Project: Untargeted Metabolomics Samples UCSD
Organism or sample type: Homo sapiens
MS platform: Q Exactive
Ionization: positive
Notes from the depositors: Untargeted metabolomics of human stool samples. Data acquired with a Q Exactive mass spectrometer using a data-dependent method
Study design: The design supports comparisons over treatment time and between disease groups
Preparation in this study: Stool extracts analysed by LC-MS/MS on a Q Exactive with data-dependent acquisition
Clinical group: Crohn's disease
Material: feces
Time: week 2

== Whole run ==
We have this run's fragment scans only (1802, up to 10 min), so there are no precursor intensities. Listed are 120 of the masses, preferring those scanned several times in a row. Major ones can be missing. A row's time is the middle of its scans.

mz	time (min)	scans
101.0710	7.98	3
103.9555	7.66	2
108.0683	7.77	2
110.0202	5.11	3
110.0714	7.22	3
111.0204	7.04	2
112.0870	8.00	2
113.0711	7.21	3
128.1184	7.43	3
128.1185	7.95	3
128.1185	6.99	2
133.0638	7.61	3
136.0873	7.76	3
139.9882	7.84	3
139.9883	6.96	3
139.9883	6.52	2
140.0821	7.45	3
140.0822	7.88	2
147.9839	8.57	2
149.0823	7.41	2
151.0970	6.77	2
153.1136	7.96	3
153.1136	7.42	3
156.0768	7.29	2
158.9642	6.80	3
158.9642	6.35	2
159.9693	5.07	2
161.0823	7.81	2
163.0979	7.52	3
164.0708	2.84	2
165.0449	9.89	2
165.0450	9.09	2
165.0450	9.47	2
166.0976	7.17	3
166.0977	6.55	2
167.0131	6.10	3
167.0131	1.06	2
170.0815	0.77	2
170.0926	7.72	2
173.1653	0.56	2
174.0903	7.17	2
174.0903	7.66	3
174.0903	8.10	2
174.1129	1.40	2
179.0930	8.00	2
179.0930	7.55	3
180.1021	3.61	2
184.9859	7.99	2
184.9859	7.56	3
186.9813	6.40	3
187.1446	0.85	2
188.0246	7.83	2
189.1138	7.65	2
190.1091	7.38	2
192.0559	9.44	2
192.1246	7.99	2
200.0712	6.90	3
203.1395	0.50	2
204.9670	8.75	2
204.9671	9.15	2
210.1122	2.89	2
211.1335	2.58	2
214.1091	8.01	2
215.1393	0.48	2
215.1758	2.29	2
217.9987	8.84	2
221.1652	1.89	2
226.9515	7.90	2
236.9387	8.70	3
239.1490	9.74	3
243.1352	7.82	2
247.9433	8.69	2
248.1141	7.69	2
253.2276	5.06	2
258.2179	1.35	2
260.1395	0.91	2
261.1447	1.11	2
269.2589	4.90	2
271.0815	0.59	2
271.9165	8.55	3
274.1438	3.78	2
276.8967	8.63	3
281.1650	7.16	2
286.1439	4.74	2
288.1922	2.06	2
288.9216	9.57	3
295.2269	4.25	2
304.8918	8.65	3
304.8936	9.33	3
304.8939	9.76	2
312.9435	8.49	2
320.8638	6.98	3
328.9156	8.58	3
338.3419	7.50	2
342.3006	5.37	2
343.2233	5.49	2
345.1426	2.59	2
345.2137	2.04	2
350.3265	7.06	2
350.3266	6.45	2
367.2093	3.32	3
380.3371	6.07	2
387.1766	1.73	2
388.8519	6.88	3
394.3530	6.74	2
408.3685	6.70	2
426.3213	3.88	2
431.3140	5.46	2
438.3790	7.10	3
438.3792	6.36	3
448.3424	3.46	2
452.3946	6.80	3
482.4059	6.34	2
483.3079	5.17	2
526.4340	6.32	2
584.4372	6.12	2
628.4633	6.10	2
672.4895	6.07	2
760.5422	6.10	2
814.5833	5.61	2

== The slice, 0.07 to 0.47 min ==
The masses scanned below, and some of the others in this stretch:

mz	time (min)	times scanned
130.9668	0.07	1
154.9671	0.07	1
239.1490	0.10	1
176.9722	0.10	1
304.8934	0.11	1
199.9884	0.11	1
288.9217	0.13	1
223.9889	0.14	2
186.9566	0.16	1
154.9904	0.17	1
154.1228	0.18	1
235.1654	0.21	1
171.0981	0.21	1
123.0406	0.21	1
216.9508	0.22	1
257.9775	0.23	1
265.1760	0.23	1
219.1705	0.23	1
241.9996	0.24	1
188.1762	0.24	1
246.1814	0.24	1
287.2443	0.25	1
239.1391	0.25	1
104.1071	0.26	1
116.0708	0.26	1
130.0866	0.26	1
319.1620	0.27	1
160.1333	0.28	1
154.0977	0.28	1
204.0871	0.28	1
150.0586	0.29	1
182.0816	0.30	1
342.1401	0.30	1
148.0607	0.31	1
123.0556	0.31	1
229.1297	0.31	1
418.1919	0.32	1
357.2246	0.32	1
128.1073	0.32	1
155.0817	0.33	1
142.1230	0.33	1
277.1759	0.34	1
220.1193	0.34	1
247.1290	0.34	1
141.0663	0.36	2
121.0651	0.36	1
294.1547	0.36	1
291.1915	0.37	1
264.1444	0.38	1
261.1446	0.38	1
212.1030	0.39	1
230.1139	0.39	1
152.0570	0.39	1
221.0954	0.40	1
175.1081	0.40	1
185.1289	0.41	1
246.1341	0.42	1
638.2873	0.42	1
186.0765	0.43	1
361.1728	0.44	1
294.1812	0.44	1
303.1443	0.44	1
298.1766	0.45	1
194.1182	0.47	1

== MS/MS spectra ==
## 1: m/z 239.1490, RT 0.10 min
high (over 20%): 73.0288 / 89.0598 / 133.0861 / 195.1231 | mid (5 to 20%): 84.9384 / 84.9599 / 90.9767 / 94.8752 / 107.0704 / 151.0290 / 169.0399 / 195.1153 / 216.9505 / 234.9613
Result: Likely pentaethylene glycol, OCCOCCOCCOCCOCCO (C10H22O6, [M+H]+). Confidence 0.70. Likely class: Organooxygen compounds.
Peak assignments:
- 73.0288 = C3H5O2+
- 89.0598 = C4H9O2+ from *CCOCCO
- 107.0704 = C4H11O3+ from *OCCOCCO
- 133.0861 = C6H13O3+ from *CCOCCOCCO
- 195.1231 = C8H19O5+ loss of C2H4O
Chance of each structure for C10H22O6 [M+H]+:
- pentaethylene glycol, OCCOCCOCCOCCOCCO (70%)
- none of these (30%)

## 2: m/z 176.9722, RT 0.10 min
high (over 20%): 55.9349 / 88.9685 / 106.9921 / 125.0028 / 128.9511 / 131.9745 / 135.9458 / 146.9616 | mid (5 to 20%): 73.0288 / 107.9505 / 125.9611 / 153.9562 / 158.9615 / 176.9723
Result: Reads as inorganic or metal-containing ion. Confidence 0.80.

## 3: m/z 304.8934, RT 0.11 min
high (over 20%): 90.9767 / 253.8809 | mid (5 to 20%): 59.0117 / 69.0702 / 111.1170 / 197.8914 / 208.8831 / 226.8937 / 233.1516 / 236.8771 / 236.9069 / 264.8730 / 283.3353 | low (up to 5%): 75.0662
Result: Reads as inorganic or metal-containing ion. Confidence 0.80.

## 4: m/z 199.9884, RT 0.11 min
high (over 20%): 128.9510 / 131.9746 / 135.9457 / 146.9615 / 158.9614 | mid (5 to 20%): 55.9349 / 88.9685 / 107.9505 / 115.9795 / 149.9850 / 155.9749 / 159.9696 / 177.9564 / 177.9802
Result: Reads as inorganic or metal-containing ion. Confidence 0.80.

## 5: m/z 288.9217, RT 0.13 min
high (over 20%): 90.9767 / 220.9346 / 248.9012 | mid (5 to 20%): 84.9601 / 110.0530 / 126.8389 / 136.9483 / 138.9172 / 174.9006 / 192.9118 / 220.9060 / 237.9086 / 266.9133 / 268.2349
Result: Reads as inorganic or metal-containing ion. Confidence 0.80.

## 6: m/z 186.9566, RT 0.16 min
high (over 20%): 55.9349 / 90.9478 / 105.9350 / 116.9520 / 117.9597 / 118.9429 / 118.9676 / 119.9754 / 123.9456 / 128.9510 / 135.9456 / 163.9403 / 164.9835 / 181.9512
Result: Reads as inorganic or metal-containing ion. Confidence 0.80.

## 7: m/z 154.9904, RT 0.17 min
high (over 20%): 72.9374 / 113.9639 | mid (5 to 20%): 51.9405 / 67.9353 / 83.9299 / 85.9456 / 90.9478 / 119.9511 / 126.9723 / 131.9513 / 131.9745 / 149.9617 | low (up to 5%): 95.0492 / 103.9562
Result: Reads as inorganic or metal-containing ion. Confidence 0.80.

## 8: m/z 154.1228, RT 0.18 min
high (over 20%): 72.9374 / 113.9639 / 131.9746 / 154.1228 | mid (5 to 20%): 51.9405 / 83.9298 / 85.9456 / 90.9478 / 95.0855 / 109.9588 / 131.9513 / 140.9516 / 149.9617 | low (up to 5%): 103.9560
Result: Reads as inorganic or metal-containing ion. Confidence 0.80.

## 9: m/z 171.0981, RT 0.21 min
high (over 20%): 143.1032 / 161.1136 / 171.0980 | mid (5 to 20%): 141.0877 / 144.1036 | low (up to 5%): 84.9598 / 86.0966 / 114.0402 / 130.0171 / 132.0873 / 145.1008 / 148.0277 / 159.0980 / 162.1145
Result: Likely magnesium adduct ion: MgC6H15N2O2+. Confidence 0.61.

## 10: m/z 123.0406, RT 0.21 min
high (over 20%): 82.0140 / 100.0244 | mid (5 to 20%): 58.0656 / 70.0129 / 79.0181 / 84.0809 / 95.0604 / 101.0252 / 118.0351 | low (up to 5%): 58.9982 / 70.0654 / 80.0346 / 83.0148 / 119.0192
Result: Likely magnesium adduct ion: MgC4H7N2O+. Confidence 0.60.

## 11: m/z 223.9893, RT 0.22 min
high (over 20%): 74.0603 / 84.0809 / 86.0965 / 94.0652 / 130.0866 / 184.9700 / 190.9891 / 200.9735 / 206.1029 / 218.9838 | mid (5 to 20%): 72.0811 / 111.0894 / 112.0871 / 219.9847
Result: Reads as inorganic or metal-containing ion. A better scan would help confirm this. Confidence 0.75.

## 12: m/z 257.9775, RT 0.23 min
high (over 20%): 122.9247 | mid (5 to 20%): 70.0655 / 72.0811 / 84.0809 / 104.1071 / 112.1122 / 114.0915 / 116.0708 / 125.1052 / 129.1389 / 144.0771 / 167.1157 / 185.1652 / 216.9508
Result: Reads as inorganic or metal-containing ion. A better scan would help confirm this. Confidence 0.78.

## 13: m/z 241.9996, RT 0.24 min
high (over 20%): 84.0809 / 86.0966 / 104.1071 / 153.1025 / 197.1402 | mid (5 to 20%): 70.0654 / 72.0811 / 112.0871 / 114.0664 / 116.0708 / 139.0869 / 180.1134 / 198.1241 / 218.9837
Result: Reads as inorganic or metal-containing ion. A better scan would help confirm this. Confidence 0.78.

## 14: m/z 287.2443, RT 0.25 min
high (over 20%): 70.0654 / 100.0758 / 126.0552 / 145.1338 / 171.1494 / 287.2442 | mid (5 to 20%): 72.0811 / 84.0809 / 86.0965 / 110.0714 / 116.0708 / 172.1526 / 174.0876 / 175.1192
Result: Tentatively N1,N12-Diacetylspermine, CC(=O)NCCCNCCCCNCCCNC(C)=O (C14H30N4O2, [M+H]+). Confidence 0.66.
Peak assignments:
- 70.0654 = C4H8N+
- 72.0811 = C4H10N+
- 84.0809 = C5H10N+
- 86.0965 = C5H12N+
- 100.0758 = C5H10NO+
- 110.0714 = C5H8N3+
- 116.0708 = C5H10NO2+
- 126.0552 = C6H8NO2+
- 145.1338 = C7H17N2O+
- 171.1494 = C9H19N2O+
- 175.1192 = C6H15N4O2+
- 287.2442 = C14H31N4O2+ precursor
Chance of each structure for C14H30N4O2 [M+H]+:
- N1,N12-Diacetylspermine, CC(=O)NCCCNCCCCNCCCNC(C)=O (66%)
- none of these (34%)

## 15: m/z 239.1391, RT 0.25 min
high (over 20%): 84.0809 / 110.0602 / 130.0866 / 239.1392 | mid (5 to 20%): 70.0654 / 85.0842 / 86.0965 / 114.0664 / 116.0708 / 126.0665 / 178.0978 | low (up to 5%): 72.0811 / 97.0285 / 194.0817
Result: C12H19N2O3+; most likely C12H18N2O3 as [M+H]+. No structure assigned. Confidence 0.75.
Peak assignments:
- 70.0654 = C4H8N+
- 72.0811 = C4H10N+
- 84.0809 = C5H10N+
- 86.0965 = C5H12N+
- 97.0285 = C5H5O2+
- 110.0602 = C6H8NO+
- 116.0708 = C5H10NO2+
- 130.0866 = C6H12NO2+
- 194.0817 = C10H12NO3+ loss of C2H7N
- 239.1392 = C12H19N2O3+ precursor
Chance of each structure for C12H18N2O3 [M+H]+:
- 2-amino-6-(2-methyl-4-oxopyridin-1-yl)hexanoic acid, Cc1cc(=O)ccn1CCCCC(N)C(=O)O (19%)
- NC(CCCCNc1ccc(O)cc1)C(=O)O (in silico) (9%)
- none of these (72%)

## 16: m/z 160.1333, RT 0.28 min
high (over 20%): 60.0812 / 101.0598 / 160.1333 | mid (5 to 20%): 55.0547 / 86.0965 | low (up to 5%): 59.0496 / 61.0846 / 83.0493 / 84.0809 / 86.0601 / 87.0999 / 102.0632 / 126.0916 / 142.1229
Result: Composition C8H18NO2+; not identified further. Confidence 1.00.
Peak assignments:
- 55.0547 = C4H7+
- 60.0812 = C3H10N+
- 83.0493 = C5H7O+
- 86.0965 = C5H12N+ loss of C3H6O2
- 101.0598 = C5H9O2+ loss of C3H9N
- 142.1229 = C8H16NO+ loss of H2O
- 160.1333 = C8H18NO2+ precursor

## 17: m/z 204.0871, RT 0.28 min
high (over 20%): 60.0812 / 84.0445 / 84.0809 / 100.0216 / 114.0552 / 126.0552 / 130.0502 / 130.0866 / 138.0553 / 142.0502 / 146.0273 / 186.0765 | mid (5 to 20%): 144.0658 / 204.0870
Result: C8H14NO5+; most likely C8H13NO5 as [M+H]+. No structure assigned. Confidence 0.81.
Peak assignments:
- 60.0812 = C3H10N+
- 84.0445 = C4H6NO+
- 84.0809 = C5H10N+
- 114.0552 = C5H8NO2+ loss of C3H6O3
- 126.0552 = C6H8NO2+ loss of C2H6O3
- 130.0502 = C5H8NO3+ loss of C3H6O2
- 130.0866 = C6H12NO2+ loss of C2H2O3
- 138.0553 = C7H8NO2+
- 142.0502 = C6H8NO3+ loss of C2H6O2
- 144.0658 = C6H10NO3+ loss of C2H4O2
- 186.0765 = C8H12NO4+ loss of H2O
- 204.0870 = C8H14NO5+ precursor

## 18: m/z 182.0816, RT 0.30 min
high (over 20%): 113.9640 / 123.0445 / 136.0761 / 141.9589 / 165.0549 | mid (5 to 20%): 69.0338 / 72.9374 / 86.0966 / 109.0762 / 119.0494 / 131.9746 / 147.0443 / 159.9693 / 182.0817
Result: Composition C9H12NO3+; not identified further. Much of the strong signal is not assigned to this ion.

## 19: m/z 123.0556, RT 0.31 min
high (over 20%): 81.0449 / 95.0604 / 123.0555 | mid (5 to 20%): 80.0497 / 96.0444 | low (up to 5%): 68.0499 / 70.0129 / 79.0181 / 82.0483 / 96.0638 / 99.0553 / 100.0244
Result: C6H7N2O+; most likely C6H6N2O as [M+H]+. No structure assigned. Confidence 0.85.
Peak assignments:
- 79.0181 = C5H3O+ loss of CH4N2
- 80.0497 = C5H6N+ loss of HNCO
- 81.0449 = C4H5N2+ loss of C2H2O
- 95.0604 = C5H7N2+ loss of CO
- 96.0444 = C5H6NO+ loss of HCN
- 123.0555 = C6H7N2O+ precursor
Chance of each structure:
- 2-Acetylpyrazine, CC(=O)c1cnccn1 as [M+H]+ (40%)
- imidazole propionate, O=C(O)CCc1c[nH]cn1 as [M+H-H2O]+ (7%)
- none of these (53%)

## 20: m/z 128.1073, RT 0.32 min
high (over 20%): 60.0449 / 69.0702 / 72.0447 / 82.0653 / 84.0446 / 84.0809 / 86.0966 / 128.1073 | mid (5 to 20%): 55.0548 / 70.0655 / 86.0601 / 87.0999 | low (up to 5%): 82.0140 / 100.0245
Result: Composition C7H14NO+; not identified further. Confidence 0.97.
Peak assignments:
- 55.0548 = C4H7+ loss of C3H7NO
- 60.0449 = C2H6NO+ loss of C5H8
- 69.0702 = C5H9+ loss of C2H5NO
- 70.0655 = C4H8N+ loss of C3H6O
- 72.0447 = C3H6NO+ loss of C4H8
- 82.0653 = C5H8N+ loss of C2H6O
- 84.0446 = C4H6NO+ loss of C3H8
- 84.0809 = C5H10N+ loss of C2H4O
- 86.0601 = C4H8NO+ loss of C3H6
- 86.0966 = C5H12N+ loss of C2H2O
- 128.1073 = C7H14NO+ precursor

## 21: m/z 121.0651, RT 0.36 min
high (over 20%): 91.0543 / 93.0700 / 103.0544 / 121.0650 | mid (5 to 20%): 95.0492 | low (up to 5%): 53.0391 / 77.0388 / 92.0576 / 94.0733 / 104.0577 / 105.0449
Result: Composition C8H9O+; not identified further. Confidence 1.00.
Peak assignments:
- 77.0388 = C6H5+ loss of C2H4O
- 91.0543 = C7H7+ loss of CH2O
- 93.0700 = C7H9+ loss of CO
- 95.0492 = C6H7O+ loss of C2H2
- 103.0544 = C8H7+ loss of H2O
- 121.0650 = C8H9O+ precursor

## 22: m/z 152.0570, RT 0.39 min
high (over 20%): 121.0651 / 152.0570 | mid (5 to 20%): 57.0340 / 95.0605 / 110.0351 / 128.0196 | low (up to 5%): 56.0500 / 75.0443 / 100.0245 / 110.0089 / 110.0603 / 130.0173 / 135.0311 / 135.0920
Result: Composition C5H6N5O+; not identified further.

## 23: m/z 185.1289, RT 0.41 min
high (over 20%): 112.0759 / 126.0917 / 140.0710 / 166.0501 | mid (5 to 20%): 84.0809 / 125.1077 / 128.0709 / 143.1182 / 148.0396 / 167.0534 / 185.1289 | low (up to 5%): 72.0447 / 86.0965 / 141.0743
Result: C9H17N2O2+; most likely C9H16N2O2 as [M+H]+. No structure assigned. Confidence 0.73.
Peak assignments:
- 84.0809 = C5H10N+
- 86.0965 = C5H12N+ loss of C4H5NO2
- 112.0759 = C6H10NO+ loss of C3H7NO
- 125.1077 = C7H13N2+ loss of C2H4O2
- 126.0917 = C7H12NO+ loss of C2H5NO
- 128.0709 = C6H10NO2+ loss of C3H7N
- 140.0710 = C7H10NO2+ loss of C2H7N
- 143.1182 = C7H15N2O+ loss of C2H2O
- 185.1289 = C9H17N2O2+ precursor
Chance of each structure for C9H16N2O2 [M+H]+:
- CC(=O)NCCCCCNC=C=O (in silico) (10%)
- N-(4-acetamidobutyl)prop-2-enamide, C=CC(=O)NCCCCNC(C)=O (in silico) (5%)
- none of these (85%)

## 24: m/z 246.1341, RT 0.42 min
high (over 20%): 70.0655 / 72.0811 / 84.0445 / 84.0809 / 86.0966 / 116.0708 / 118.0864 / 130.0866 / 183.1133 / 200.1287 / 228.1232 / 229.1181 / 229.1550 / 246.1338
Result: Composition C11H20NO5+; not identified further. Confidence 0.95. Likely class: Carboxylic acids and derivatives.
Peak assignments:
- 70.0655 = C4H8N+
- 72.0811 = C4H10N+
- 84.0445 = C4H6NO+
- 84.0809 = C5H10N+
- 86.0966 = C5H12N+
- 116.0708 = C5H10NO2+
- 118.0864 = C5H12NO2+
- 130.0866 = C6H12NO2+
- 200.1287 = C10H18NO3+ loss of CH2O2
- 228.1232 = C11H18NO4+ loss of H2O
- 246.1338 = C11H20NO5+ precursor

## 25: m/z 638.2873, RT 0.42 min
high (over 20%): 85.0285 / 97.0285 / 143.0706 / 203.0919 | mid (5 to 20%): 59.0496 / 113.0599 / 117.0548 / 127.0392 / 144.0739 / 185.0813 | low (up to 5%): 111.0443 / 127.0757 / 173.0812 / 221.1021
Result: C24H48NO18+; most likely C24H44O18 as [M+NH4]+. No structure assigned. Confidence 0.89.
Peak assignments:
- 59.0496 = C3H7O+
- 85.0285 = C4H5O2+
- 97.0285 = C5H5O2+
- 111.0443 = C6H7O2+
- 113.0599 = C6H9O2+
- 117.0548 = C5H9O3+
- 127.0392 = C6H7O3+
- 127.0757 = C7H11O2+
- 143.0706 = C7H11O3+
- 173.0812 = C8H13O4+
- 185.0813 = C9H13O4+
- 203.0919 = C9H15O5+
- 221.1021 = C9H17O6+

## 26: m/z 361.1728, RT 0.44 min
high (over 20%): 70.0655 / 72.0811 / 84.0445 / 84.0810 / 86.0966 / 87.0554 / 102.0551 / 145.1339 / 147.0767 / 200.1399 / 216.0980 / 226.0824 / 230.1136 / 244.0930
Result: C14H25N4O7+; most likely C14H24N4O7 as [M+H]+. No structure assigned. A better scan would help confirm this. Confidence 0.87.
Peak assignments:
- 70.0655 = C4H8N+
- 72.0811 = C4H10N+
- 84.0445 = C4H6NO+
- 84.0810 = C5H10N+
- 86.0966 = C5H12N+
- 87.0554 = C3H7N2O+
- 102.0551 = C4H8NO2+
- 145.1339 = C7H17N2O+
- 147.0767 = C5H11N2O3+
- 200.1399 = C9H18N3O2+
- 216.0980 = C8H14N3O4+
- 226.0824 = C9H12N3O4+
- 230.1136 = C9H16N3O4+
- 244.0930 = C9H14N3O5+

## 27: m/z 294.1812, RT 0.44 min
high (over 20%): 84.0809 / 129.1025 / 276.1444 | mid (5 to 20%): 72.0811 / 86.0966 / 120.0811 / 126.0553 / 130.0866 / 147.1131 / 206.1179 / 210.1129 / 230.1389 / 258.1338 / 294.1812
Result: C15H24N3O3+; most likely C15H23N3O3 as [M+H]+. No structure assigned. Confidence 0.93. Likely class: Carboxylic acids and derivatives.
Peak assignments:
- 72.0811 = C4H10N+
- 84.0809 = C5H10N+
- 86.0966 = C5H12N+
- 120.0811 = C8H10N+
- 126.0553 = C6H8NO2+
- 129.1025 = C6H13N2O+
- 130.0866 = C6H12NO2+
- 147.1131 = C6H15N2O2+
- 206.1179 = C12H16NO2+ loss of C3H8N2O
- 210.1129 = C11H16NO3+ loss of C4H8N2
- 294.1812 = C15H24N3O3+ precursor
Chance of each structure for C15H23N3O3 [M+H]+:
- Lysylphenylalanine, NCCCCC(N)C(=O)NC(Cc1ccccc1)C(=O)O (47%)
- phenylalanyllysine, NCCCCC(NC(=O)C(N)Cc1ccccc1)C(=O)O (11%)
- none of these (42%)

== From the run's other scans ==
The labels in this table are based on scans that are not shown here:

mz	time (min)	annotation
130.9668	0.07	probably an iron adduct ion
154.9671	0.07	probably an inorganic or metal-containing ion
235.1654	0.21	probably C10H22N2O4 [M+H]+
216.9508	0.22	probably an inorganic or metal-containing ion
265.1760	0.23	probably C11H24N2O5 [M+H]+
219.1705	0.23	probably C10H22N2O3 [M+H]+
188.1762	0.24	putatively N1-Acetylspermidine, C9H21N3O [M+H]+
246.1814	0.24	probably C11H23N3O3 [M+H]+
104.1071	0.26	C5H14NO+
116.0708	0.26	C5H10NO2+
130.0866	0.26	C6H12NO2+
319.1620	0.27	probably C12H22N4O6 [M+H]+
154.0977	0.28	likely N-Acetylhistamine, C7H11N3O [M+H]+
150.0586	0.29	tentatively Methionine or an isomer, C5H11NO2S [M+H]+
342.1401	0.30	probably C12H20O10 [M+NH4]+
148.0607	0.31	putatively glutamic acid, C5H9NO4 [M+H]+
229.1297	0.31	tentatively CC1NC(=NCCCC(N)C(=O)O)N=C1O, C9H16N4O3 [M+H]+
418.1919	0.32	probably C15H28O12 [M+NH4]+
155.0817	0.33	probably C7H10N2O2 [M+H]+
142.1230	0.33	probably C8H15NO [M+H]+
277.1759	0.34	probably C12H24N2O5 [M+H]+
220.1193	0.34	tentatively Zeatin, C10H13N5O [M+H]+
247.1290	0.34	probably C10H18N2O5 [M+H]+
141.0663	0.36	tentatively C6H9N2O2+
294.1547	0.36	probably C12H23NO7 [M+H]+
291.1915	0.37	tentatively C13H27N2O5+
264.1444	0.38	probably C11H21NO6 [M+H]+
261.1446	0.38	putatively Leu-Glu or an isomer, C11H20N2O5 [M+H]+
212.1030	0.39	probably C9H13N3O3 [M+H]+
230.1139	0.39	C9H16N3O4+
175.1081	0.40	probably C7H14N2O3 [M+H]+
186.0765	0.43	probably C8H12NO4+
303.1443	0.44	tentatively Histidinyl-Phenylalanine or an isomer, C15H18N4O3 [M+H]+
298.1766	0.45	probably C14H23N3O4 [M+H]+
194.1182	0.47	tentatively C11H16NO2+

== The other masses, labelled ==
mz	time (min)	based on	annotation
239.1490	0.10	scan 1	likely pentaethylene glycol, C10H22O6 [M+H]+, usually a lab contaminant
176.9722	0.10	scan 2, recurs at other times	probably an inorganic or metal-containing ion (perhaps background, or a peak's tail)
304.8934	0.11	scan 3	probably an inorganic or metal-containing ion
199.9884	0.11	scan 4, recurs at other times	probably an inorganic or metal-containing ion (perhaps background, or a peak's tail)
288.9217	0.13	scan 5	probably an inorganic or metal-containing ion
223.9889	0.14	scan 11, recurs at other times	probably an inorganic or metal-containing ion (perhaps background, or a peak's tail)
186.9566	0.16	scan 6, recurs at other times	probably an inorganic or metal-containing ion (perhaps background, or a peak's tail)
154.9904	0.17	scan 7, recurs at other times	probably an inorganic or metal-containing ion (perhaps background, or a peak's tail)
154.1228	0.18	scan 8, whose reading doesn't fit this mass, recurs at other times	unknown (perhaps background, or a peak's tail)
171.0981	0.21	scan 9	probably a magnesium adduct ion
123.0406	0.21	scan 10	probably a magnesium adduct ion
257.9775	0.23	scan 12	probably an inorganic or metal-containing ion
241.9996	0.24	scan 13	probably an inorganic or metal-containing ion
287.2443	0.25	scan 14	tentatively N1,N12-Diacetylspermine, C14H30N4O2 [M+H]+
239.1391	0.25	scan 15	probably C12H18N2O3 [M+H]+
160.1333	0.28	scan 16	C8H18NO2+
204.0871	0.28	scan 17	probably C8H13NO5 [M+H]+
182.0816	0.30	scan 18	probably C9H12NO3+ (the spectrum may be mixed)
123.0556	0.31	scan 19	probably C6H6N2O [M+H]+
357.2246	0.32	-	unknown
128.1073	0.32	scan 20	C7H14NO+
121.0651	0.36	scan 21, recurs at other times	C8H9O+ (perhaps background, or a peak's tail)
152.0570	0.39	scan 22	probably C5H6N5O+
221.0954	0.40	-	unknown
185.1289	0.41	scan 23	probably C9H16N2O2 [M+H]+
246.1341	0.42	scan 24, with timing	probably [M+H-H2O]+ of the molecule that gives 264.1444 (C11H21NO6)
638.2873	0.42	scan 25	probably C24H44O18 [M+NH4]+
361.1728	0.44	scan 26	probably C14H24N4O7 [M+H]+
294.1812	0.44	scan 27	probably C15H23N3O3 [M+H]+

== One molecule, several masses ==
- At 0.38 min, 2 masses probably come from one molecule, C11H21NO6: 264.1444 [M+H]+ and 246.1341 [M+H-H2O]+.